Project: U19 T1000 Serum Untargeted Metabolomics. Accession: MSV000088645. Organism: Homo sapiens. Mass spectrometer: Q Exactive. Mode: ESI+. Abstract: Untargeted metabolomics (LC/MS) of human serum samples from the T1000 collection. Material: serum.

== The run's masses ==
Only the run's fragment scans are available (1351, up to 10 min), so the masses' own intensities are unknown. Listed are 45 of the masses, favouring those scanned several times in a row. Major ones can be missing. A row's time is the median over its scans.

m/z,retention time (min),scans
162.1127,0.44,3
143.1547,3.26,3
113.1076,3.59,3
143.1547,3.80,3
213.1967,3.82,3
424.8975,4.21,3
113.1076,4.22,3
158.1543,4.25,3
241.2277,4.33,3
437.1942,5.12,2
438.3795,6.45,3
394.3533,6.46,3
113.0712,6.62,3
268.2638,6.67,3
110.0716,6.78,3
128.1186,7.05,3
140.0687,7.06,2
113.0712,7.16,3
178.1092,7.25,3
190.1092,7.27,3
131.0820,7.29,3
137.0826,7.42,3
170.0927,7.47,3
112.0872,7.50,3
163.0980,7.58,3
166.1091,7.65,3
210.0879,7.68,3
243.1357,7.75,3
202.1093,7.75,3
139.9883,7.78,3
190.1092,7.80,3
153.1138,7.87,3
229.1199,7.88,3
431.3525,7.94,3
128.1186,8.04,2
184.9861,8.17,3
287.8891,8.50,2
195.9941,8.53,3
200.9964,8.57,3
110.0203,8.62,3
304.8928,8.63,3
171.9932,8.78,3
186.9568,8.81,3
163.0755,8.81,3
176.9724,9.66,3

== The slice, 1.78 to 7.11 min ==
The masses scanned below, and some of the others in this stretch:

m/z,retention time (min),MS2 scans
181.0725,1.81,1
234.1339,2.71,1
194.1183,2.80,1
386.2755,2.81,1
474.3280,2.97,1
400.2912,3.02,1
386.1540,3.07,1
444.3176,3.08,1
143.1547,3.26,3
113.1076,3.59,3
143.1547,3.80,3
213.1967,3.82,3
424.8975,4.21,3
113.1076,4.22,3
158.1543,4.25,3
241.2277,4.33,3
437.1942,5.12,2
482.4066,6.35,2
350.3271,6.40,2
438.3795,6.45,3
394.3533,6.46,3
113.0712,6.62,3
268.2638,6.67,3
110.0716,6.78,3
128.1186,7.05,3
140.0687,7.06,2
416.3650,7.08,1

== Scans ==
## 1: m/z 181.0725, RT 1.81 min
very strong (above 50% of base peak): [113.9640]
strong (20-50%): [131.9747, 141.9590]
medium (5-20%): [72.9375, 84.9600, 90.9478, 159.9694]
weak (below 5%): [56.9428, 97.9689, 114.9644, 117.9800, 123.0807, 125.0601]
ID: Ion formula probably C7H9N4O2+. This spectrum alone may not be enough to confirm it. Much of the strong signal is not assigned to this ion.

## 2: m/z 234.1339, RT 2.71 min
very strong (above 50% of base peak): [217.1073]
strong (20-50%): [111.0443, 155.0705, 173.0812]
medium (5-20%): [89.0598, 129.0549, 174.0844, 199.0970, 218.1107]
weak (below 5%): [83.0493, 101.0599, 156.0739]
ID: Ion formula C10H20NO5+; adduct and structure open. Confidence 1.00.
Peak assignments: 89.0598 = C4H9O2+ | 111.0443 = C6H7O2+ | 129.0549 = C6H9O3+ | 155.0705 = C8H11O3+ | 173.0812 = C8H13O4+ (loss of C2H7NO) | 199.0970 = C10H15O4+ (loss of H2O + NH3) | 217.1073 = C10H17O5+ (loss of NH3)

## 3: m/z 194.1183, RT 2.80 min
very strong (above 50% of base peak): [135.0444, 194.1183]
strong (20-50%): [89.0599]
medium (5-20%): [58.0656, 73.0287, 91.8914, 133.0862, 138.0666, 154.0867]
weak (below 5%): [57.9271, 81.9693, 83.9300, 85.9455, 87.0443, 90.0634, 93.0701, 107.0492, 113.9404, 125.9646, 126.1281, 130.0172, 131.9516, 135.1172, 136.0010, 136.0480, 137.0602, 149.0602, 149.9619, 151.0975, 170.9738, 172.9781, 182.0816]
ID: Ion formula C11H16NO2+; adduct and structure open. Confidence 0.99.
Chance of each structure: (3-carboxyphenyl)methyl-trimethylazanium, C[N+](C)(C)Cc1cccc(C(=O)O)c1 as [M]+, p=0.22 | (4-carboxyphenyl)methyl-trimethylazanium, C[N+](C)(C)Cc1ccc(C(=O)O)cc1 as [M]+, p=0.17 | 1,3-Benzodioxolylbutanamine, CCC(N)Cc1ccc2c(c1)OCO2 as [M+H]+, p=0.11 | C[N+](C)(C)CC(=O)c1ccc(O)cc1 as [M]+ (in silico), p=0.03 | other, p=0.47
Peak assignments: 58.0656 = C3H8N+ | 73.0287 = C3H5O2+ | 93.0701 = C7H9+ | 107.0492 = C7H7O+ (loss of C4H9NO) | 135.0444 = C8H7O2+ (loss of C3H9N) | 135.1172 = C10H15+ (loss of CHNO2) | 137.0602 = C8H9O2+ (loss of C3H7N) | 149.0602 = C9H9O2+ (loss of C2H7N) | 154.0867 = C8H12NO2+ (loss of C3H4) | 194.1183 = precursor

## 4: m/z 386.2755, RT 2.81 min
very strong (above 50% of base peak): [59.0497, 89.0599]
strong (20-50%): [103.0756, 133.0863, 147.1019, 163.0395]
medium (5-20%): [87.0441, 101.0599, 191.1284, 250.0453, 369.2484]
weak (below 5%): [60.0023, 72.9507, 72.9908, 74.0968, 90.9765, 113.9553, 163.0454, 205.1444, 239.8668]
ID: C17H40NO8+; most likely C17H36O8 as [M+NH4]+. No structure assigned. Confidence 0.98. Likely class: Organooxygen compounds.
Peak assignments: 59.0497 = C3H7O+ | 87.0441 = C4H7O2+ | 89.0599 = C4H9O2+ | 101.0599 = C5H9O2+ | 103.0756 = C5H11O2+ | 133.0863 = C6H13O3+ | 147.1019 = C7H15O3+ | 191.1284 = C9H19O4+ | 205.1444 = C10H21O4+ | 369.2484 = C17H37O8+ (loss of NH3)

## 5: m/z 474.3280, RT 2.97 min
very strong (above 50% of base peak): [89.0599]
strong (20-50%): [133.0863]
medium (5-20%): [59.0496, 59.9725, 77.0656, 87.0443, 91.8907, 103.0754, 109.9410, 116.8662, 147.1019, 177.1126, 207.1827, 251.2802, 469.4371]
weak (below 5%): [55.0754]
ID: C21H48NO10+; most likely C21H44O10 as [M+NH4]+. No structure assigned. Confidence 0.97. Likely class: Organooxygen compounds.
Chance of each structure for C21H44O10 [M+NH4]+: CCOCCOCCOCCOCCOCCOCCOCCOCCOCCOC, p=0.12 | other, p=0.88
Peak assignments: 59.0496 = C3H7O+ | 87.0443 = C4H7O2+ | 89.0599 = C4H9O2+ | 103.0754 = C5H11O2+ | 133.0863 = C6H13O3+ | 147.1019 = C7H15O3+ | 177.1126 = C8H17O4+

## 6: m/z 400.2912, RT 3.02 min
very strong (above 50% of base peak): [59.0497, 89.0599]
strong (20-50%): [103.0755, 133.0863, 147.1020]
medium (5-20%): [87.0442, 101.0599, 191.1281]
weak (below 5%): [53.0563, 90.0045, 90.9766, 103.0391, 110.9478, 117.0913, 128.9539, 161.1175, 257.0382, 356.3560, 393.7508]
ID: C18H42NO8+; most likely C18H38O8 as [M+NH4]+. No structure assigned. Confidence 0.98. Likely class: Organooxygen compounds.
Peak assignments: 59.0497 = C3H7O+ | 87.0442 = C4H7O2+ | 89.0599 = C4H9O2+ | 101.0599 = C5H9O2+ | 103.0391 = C4H7O3+ | 103.0755 = C5H11O2+ | 117.0913 = C6H13O2+ | 133.0863 = C6H13O3+ | 147.1020 = C7H15O3+ | 161.1175 = C8H17O3+ | 191.1281 = C9H19O4+

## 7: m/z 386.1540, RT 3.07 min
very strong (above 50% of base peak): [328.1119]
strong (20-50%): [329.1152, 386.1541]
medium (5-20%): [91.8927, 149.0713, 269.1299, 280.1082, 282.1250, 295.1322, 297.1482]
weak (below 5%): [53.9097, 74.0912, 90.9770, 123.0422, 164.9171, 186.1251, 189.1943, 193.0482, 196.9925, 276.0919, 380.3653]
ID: Formula candidates: C20H24N3O3S+ 0.82. If right, neutral C20H23N3O3S, [M+H]+. Under C20H24N3O3S+: assigned ions: 328.1119 C17H18N3O2S+, 282.1250 C16H16N3O2+, 280.1082 C16H14N3O2+, 269.1299 C16H17N2O2+, 149.0713 C8H9N2O+.

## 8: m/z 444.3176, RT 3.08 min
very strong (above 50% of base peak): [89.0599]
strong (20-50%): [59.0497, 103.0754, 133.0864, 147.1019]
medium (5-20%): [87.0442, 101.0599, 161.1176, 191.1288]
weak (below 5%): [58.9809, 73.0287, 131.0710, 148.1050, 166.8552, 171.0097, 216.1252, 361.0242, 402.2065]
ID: C20H46NO9+; most likely C20H42O9 as [M+NH4]+. No structure assigned. Confidence 0.98. Likely class: Organooxygen compounds.
Peak assignments: 59.0497 = C3H7O+ | 87.0442 = C4H7O2+ | 89.0599 = C4H9O2+ | 101.0599 = C5H9O2+ | 103.0754 = C5H11O2+ | 131.0710 = C6H11O3+ | 133.0864 = C6H13O3+ | 147.1019 = C7H15O3+ | 161.1176 = C8H17O3+ | 191.1288 = C9H19O4+

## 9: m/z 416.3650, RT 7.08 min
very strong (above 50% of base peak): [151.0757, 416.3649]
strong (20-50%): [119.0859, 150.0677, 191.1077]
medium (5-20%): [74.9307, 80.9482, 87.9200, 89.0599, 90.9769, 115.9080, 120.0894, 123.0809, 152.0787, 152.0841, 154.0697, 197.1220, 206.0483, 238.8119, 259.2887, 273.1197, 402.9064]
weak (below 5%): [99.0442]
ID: By mass alone: 151.0757 C9H11O2+, 123.0809 C8H11O+, 119.0859 C9H11+, 89.0599 C4H9O2+.

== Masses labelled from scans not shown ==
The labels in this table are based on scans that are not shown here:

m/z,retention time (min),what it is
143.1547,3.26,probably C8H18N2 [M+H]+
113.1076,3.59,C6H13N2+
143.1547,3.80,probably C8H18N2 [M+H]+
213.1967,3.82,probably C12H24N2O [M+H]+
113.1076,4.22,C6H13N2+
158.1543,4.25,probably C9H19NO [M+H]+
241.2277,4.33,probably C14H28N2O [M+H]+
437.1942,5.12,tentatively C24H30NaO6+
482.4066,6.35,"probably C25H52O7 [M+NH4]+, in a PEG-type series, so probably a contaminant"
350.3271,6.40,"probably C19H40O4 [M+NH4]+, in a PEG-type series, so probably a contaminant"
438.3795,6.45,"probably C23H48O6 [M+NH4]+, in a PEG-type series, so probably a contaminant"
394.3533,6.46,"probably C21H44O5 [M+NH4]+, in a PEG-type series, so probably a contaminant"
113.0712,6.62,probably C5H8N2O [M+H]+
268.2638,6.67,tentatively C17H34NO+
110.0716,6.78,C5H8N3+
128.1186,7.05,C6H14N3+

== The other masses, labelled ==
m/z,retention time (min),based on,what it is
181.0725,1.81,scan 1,tentatively C7H9N4O2+ (the spectrum may be mixed)
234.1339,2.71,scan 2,C10H20NO5+
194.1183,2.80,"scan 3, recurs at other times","C11H16NO2+ (perhaps background, or a peak's tail)"
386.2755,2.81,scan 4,probably C17H36O8 [M+NH4]+
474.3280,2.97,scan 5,probably C21H44O10 [M+NH4]+
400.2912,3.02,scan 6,probably C18H38O8 [M+NH4]+
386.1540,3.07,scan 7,no label
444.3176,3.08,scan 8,probably C20H42O9 [M+NH4]+
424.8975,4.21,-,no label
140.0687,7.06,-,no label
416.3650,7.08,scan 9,no label